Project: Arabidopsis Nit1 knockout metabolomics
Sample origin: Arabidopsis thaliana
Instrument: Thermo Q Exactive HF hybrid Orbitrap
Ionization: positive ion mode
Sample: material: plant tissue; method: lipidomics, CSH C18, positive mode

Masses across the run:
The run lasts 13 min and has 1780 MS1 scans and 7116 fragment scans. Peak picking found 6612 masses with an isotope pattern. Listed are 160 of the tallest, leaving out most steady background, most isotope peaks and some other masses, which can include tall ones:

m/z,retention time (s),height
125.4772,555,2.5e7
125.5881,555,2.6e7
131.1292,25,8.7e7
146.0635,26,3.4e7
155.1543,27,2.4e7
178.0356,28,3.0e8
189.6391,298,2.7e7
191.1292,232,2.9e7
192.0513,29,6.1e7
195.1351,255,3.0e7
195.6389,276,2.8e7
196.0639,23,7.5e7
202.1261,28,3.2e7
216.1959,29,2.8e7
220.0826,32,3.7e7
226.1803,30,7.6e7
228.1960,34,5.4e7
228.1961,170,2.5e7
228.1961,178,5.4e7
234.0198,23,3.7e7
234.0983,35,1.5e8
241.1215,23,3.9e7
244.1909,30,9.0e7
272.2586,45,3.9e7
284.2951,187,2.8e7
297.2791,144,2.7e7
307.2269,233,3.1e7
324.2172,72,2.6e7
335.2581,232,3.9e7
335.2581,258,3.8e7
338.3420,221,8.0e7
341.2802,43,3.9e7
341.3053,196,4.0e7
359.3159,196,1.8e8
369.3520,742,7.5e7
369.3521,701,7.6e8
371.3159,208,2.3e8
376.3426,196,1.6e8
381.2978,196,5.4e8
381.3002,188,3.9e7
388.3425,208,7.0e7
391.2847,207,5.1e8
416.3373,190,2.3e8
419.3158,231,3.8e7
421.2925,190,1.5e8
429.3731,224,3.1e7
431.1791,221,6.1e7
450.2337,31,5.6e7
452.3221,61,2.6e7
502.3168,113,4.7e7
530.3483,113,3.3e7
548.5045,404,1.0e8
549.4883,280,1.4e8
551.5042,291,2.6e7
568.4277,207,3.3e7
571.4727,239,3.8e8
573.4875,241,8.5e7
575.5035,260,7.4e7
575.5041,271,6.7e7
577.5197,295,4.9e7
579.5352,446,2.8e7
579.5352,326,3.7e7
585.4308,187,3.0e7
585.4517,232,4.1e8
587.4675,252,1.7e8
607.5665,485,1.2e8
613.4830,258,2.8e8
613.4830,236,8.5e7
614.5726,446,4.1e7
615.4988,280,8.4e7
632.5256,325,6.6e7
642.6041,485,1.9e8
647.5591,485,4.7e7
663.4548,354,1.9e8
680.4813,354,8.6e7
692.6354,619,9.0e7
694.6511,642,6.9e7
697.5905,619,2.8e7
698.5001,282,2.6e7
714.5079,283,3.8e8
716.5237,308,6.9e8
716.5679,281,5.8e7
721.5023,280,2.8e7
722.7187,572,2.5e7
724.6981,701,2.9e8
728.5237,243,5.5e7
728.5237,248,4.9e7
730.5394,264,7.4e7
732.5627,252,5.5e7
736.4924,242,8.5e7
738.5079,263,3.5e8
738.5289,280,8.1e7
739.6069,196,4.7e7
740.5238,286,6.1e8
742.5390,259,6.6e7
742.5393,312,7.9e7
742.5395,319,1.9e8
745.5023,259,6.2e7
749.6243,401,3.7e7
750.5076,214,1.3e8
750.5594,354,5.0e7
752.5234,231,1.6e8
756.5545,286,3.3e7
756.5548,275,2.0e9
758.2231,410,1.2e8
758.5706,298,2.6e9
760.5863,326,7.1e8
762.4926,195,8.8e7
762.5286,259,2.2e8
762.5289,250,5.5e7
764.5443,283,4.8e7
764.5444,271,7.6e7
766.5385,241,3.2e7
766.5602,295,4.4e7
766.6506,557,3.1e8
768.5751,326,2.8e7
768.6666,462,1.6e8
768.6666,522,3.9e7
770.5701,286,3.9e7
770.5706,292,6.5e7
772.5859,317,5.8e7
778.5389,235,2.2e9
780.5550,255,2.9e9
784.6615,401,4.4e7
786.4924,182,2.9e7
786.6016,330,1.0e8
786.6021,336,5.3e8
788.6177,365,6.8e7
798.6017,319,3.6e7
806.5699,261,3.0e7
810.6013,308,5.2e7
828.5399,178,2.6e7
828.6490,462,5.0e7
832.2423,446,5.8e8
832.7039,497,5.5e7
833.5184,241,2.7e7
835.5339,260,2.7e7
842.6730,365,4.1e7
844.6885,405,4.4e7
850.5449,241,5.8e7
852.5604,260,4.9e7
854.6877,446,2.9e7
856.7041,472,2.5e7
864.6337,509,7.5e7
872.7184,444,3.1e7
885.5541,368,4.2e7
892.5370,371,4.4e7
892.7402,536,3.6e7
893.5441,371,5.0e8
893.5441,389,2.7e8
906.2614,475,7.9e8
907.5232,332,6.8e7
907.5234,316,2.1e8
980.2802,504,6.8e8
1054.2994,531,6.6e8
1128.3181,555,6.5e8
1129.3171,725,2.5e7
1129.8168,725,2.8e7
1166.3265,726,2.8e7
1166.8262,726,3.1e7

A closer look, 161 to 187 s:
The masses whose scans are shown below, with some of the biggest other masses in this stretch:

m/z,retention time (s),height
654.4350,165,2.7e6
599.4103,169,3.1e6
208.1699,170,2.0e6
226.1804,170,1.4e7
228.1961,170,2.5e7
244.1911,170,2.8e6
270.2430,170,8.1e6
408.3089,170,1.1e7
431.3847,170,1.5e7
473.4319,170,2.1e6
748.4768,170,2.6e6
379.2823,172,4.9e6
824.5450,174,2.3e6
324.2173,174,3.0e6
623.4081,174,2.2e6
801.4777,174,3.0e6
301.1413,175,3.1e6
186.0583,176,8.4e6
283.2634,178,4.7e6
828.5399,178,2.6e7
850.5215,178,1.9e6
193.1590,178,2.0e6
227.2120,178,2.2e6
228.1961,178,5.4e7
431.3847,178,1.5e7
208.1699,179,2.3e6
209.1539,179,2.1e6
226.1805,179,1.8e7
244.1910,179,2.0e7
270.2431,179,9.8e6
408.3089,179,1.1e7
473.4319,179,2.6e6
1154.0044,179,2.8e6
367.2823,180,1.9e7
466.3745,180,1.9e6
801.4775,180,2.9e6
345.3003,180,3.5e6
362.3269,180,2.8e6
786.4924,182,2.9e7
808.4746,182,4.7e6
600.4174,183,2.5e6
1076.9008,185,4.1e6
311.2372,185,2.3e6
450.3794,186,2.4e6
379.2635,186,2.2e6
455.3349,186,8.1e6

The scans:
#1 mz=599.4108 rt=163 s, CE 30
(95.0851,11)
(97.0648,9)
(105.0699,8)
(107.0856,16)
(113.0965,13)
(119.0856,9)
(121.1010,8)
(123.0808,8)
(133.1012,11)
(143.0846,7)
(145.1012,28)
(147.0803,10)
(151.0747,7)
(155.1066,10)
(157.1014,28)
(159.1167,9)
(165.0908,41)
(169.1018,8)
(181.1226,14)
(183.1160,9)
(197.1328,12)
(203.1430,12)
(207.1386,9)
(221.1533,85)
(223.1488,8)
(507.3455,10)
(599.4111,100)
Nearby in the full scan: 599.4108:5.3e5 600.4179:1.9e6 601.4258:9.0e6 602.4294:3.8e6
By mass alone: 169.1018 C13H13+, 159.1167 C12H15+, 157.1014 C12H13+, 155.1066 C9H15O2+, 147.0803 C10H11O+, 145.1012 C11H13+, 133.1012 C10H13+, 123.0808 C8H11O+, 121.1010 C9H13+, 119.0856 C9H11+, 113.0965 C7H13O+, 107.0856 C8H11+, 105.0699 C8H9+, 97.0648 C6H9O+. Formula: undetermined. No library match.

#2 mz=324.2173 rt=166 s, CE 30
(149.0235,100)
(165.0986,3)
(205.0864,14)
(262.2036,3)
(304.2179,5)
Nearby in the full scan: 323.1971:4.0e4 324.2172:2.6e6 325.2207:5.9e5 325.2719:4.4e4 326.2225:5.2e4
Likely formula C18H26O4 ([M+NH4]+, ion C18H30NO4+). Likely class: Benzene and substituted derivatives.
Assigned peaks:
149.0235: C8H5O3+
Ranked candidates for C18H26O4 [M+NH4]+:
1-O-butyl 2-O-hexyl benzene-1,2-dicarboxylate, CCCCCCOC(=O)c1ccccc1C(=O)OCCCC, p=13%
not listed, p=87%

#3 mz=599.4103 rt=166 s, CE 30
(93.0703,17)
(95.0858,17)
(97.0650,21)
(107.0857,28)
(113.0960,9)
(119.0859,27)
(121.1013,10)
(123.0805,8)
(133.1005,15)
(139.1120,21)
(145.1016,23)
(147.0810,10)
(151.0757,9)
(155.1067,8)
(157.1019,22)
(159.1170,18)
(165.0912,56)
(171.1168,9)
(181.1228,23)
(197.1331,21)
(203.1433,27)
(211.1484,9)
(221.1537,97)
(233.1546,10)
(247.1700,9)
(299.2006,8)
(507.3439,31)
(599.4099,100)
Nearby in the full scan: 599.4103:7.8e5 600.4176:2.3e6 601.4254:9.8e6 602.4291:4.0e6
By mass alone: 171.1168 C13H15+, 165.0912 C10H13O2+, 159.1170 C12H15+, 155.1067 C9H15O2+, 151.0757 C9H11O2+, 145.1016 C11H13+, 139.1120 C9H15O+, 123.0805 C8H11O+, 121.1013 C9H13+, 119.0859 C9H11+, 113.0960 C7H13O+, 107.0857 C8H11+, 97.0650 C6H9O+, 95.0858 C7H11+, 93.0703 C7H9+. Formula: undetermined. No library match.

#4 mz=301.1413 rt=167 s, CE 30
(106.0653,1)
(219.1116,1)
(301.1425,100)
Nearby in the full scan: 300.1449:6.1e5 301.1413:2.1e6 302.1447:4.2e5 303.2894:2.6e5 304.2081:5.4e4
Composition C16H22NaO4+; not identified further. Another ion of the same compound would help confirm this.

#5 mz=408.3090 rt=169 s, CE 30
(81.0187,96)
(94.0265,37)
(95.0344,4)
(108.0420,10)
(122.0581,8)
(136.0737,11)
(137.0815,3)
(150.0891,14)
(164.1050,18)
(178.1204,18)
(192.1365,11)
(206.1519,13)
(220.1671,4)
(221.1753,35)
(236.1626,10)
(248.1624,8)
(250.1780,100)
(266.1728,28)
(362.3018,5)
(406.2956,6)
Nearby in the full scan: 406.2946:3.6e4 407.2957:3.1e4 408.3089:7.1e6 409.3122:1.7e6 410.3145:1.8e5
Tentative formulas, best first: C22H43NNaO4+ 0.08. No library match.

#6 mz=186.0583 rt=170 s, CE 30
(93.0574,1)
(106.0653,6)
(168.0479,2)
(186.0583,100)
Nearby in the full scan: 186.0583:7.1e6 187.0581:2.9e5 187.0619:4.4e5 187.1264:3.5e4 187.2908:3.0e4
Tentative composition C8H12NO2S+. This spectrum alone may not be enough to confirm it.
Assigned peaks:
93.0574: C6H7N+•
106.0653: C7H8N+ (loss of CH4O2S)
168.0479: C8H10NOS+ (loss of H2O)
186.0583: C8H12NO2S+ (precursor)

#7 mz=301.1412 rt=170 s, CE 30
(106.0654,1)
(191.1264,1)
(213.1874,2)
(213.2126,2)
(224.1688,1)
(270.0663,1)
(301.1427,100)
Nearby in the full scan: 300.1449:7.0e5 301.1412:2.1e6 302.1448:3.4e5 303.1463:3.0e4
Composition C16H22NaO4+; not identified further. Another ion of the same compound would help confirm this.

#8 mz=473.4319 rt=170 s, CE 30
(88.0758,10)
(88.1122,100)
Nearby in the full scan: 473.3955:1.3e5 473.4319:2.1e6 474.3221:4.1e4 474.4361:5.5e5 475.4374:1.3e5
Tentative formulas, best first: C27H57N2O4+ 0.83. Assuming C27H57N2O4+: fragment formulas: 88.1122 C5H14N+, 88.0758 C4H10NO+. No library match.

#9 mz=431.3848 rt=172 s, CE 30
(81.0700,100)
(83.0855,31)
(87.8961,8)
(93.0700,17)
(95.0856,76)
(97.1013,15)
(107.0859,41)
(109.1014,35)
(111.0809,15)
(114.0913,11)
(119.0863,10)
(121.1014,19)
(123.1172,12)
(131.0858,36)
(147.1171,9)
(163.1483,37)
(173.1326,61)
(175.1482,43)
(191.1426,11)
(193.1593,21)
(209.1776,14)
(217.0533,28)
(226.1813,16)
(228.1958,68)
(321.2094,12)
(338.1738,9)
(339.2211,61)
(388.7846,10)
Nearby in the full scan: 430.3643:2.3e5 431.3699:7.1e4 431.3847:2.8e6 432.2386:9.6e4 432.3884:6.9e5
Tentative formulas, best first: C24H51N2O4+ 0.76. Assuming C24H51N2O4+: fragment formulas: 228.1958 C13H26NO2+, 226.1813 C13H24NO2+, 193.1593 C13H21O+, 191.1426 C13H19O+, 175.1482 C13H19+, 173.1326 C13H17+, 163.1483 C12H19+, 147.1171 C11H15+, 131.0858 C10H11+, 123.1172 C9H15+, 121.1014 C9H13+, 119.0863 C9H11+, 114.0913 C6H12NO+, 111.0809 C7H11O+, 109.1014 C8H13+, 107.0859 C8H11+, 97.1013 C7H13+, 95.0856 C7H11+, 93.0700 C7H9+, 83.0855 C6H11+, 81.0700 C6H9+. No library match.

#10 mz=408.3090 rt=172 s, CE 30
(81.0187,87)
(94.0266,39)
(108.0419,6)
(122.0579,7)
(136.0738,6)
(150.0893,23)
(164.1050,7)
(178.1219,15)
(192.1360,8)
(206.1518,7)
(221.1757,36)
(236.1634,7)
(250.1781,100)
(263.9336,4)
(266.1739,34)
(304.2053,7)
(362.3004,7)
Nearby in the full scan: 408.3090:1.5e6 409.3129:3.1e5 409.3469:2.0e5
Tentative formulas, best first: C22H43NNaO4+ 0.17. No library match.

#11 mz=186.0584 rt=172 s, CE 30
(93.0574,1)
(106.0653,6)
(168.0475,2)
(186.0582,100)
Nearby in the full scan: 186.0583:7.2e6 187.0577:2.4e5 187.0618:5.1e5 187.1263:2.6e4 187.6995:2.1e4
Tentative composition C8H12NO2S+. This spectrum alone may not be enough to confirm it.
Assigned peaks:
93.0574: C6H7N+•
106.0653: C7H8N+ (loss of CH4O2S)
168.0475: C8H10NOS+ (loss of H2O)
186.0582: C8H12NO2S+ (precursor)

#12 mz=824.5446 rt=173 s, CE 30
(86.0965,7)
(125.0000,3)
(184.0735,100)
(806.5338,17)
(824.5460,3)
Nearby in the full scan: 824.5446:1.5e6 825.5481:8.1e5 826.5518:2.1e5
Tentative composition C45H79NO10P+.
Assigned peaks:
86.0965: C5H12N+
184.0735: C5H15NO4P+
806.5338: C45H77NO9P+ (loss of H2O)
824.5460: C45H79NO10P+ (precursor)

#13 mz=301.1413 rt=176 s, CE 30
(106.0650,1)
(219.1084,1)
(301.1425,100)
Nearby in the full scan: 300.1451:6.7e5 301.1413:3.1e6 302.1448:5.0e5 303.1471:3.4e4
Composition C16H22NaO4+; not identified further. Another ion of the same compound would help confirm this.

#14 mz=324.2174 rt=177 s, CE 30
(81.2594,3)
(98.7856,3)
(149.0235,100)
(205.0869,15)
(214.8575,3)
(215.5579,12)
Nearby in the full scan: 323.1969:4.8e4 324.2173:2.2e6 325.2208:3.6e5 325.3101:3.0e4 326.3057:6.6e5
Tentative composition C18H30NO4+. Likely class: Benzene and substituted derivatives.
Assigned peaks:
149.0235: C8H5O3+

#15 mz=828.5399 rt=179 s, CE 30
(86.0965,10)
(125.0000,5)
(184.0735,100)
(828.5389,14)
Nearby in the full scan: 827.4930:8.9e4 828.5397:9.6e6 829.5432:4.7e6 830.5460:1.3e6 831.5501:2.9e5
Probably PC 36:5;O3, C44H78NO11P, as [M+H]+.
Assigned peaks:
86.0965: C5H12N+
125.0000: C2H6O4P+
184.0735: C5H15NO4P+
828.5389: C44H79NO11P+ (precursor)

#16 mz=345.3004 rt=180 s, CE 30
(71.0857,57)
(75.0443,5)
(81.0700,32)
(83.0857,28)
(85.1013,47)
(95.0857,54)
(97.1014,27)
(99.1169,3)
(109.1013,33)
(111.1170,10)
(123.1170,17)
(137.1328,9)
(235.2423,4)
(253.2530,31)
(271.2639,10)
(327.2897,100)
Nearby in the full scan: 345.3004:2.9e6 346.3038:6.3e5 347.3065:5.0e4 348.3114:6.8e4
Probably MG 17:0, C20H40O4, as [M+H]+.
Assigned peaks:
71.0857: C5H11+
75.0443: C3H7O2+
81.0700: C6H9+
83.0857: C6H11+
85.1013: C6H13+
95.0857: C7H11+
97.1014: C7H13+
109.1013: C8H13+
111.1170: C8H15+
123.1170: C9H15+
137.1328: C10H17+
235.2423: C17H31+
253.2530: C17H33O+ (loss of C3H8O3)
271.2639: C17H35O2+ (loss of C3H6O2)
327.2897: C20H39O3+ (loss of H2O)

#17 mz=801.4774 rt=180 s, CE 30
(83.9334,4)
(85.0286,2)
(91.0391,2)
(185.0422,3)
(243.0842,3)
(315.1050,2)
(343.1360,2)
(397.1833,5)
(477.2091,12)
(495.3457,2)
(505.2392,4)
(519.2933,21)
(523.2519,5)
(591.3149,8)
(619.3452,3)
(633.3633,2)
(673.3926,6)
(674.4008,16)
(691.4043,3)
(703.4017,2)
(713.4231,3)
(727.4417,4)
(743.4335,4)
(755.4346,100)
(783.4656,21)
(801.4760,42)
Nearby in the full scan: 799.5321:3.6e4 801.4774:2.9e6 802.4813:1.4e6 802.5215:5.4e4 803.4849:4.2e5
Neutral losses: H2O to 783.4656, C2H6O to 755.4346. Formula: undetermined. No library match.

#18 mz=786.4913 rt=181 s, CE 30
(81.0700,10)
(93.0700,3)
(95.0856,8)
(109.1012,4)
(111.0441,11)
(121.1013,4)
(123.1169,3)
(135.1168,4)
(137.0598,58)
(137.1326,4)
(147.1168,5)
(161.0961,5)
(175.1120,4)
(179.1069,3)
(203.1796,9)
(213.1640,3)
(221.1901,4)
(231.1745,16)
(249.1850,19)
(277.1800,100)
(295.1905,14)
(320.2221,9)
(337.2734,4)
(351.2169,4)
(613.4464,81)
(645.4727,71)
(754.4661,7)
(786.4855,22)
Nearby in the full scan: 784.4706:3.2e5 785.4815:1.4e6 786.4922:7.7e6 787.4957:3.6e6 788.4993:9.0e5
Tentative composition C41H73NO11P+. Likely class: Glycerophospholipids. Another ion of the same compound would help confirm this.
Assigned peaks:
81.0700: C6H9+
95.0856: C7H11+
111.0441: C6H7O2+
121.1013: C9H13+
135.1168: C10H15+
137.0598: C8H9O2+
147.1168: C11H15+
161.0961: C11H13O+
203.1796: C15H23+
231.1745: C16H23O+
249.1850: C16H25O2+
277.1800: C17H25O3+
295.1905: C17H27O4+
320.2221: C19H30NO3+
645.4727: C39H65O7+
754.4661: C40H69NO10P+ (loss of CH4O)
786.4855: C41H73NO11P+ (precursor)

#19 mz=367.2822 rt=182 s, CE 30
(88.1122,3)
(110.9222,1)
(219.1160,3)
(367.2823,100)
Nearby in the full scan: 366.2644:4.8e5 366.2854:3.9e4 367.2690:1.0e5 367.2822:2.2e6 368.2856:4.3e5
Elutes with scan 16, and together they fit one molecule, C20H40O4, as [M+H]+ there and [M+Na]+ here. So this ion is probably C20H40NaO4+.

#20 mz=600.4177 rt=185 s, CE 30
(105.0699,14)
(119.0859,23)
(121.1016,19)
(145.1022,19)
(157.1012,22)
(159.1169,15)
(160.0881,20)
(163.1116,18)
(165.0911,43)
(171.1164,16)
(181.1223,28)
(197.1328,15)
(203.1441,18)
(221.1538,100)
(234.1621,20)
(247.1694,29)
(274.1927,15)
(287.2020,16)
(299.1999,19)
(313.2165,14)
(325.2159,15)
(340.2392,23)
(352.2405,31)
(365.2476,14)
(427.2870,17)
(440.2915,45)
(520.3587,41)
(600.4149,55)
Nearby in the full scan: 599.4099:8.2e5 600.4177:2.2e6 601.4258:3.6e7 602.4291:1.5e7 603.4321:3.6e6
By mass alone: 163.1116 C11H15O+, 159.1169 C12H15+, 157.1012 C12H13+, 121.1016 C9H13+, 119.0859 C9H11+, 105.0699 C8H9+. Formula: undetermined. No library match.

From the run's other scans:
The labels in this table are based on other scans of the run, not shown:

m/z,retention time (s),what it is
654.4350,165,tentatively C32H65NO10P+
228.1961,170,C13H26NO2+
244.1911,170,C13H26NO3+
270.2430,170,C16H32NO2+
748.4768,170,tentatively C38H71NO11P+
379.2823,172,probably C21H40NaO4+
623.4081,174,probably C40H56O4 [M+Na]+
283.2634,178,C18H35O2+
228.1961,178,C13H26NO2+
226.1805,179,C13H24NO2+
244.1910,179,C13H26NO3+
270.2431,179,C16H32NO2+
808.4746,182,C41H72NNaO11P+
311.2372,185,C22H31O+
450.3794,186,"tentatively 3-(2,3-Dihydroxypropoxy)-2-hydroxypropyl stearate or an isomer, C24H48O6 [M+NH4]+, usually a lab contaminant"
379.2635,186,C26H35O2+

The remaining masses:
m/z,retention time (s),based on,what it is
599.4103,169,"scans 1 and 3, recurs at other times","unknown (perhaps background, or a peak's tail)"
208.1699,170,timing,probably [M+H-2H2O]+ of the molecule that gives 244.1911 (C13H25NO3)
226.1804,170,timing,probably [M+H-H2O]+ of the molecule that gives 244.1911 (C13H25NO3)
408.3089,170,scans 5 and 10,unknown
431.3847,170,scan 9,unknown
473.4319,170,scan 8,unknown
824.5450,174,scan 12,tentatively C45H79NO10P+
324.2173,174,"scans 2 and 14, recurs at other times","probably C18H26O4 [M+NH4]+ (perhaps background, or a peak's tail)"
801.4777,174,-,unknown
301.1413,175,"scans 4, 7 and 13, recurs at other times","probably C16H22NaO4+ (perhaps background, or a peak's tail)"
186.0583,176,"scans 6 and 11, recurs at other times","tentatively C8H12NO2S+ (perhaps background, or a peak's tail)"
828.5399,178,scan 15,"likely PC 36:5;O3, C44H78NO11P [M+H]+"
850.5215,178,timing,probably [M+Na]+ of the molecule that gives 828.5399 (likely PC 36:5;O3)
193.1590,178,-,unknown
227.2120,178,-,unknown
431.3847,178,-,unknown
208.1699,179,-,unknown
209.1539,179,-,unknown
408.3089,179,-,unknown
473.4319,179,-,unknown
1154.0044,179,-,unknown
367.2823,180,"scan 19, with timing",probably [M+Na]+ of the molecule that gives 345.3003 (likely MG 17:0)
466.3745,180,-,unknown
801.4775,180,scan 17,unknown
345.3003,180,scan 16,"likely MG 17:0, C20H40O4 [M+H]+"
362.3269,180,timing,probably [M+NH4]+ of the molecule that gives 345.3003 (likely MG 17:0)
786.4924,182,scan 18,tentatively C41H73NO11P+
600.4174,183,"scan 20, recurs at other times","unknown (perhaps background, or a peak's tail)"
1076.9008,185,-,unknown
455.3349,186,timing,"probably [M+Na]+ of the molecule that gives 450.3794 (C24H48O6), usually a lab contaminant"

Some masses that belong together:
- At 170 s, 3 masses probably come from one molecule, C13H25NO3: 244.1911 [M+H]+, 226.1804 [M+H-H2O]+ and 208.1699 [M+H-2H2O]+.
- At 178 s, 2 masses probably come from one molecule, likely PC 36:5;O3 (C44H78NO11P): 828.5399 [M+H]+ and 850.5215 [M+Na]+.
- At 180 s, 3 masses probably come from one molecule, likely MG 17:0 (C20H40O4): 345.3003 [M+H]+, 367.2823 [M+Na]+ and 362.3269 [M+NH4]+.
- At 186 s, 2 masses probably come from one molecule, tentatively 3-(2,3-Dihydroxypropoxy)-2-hydroxypropyl stearate or an isomer (C24H48O6), usually a lab contaminant: 450.3794 [M+NH4]+ and 455.3349 [M+Na]+.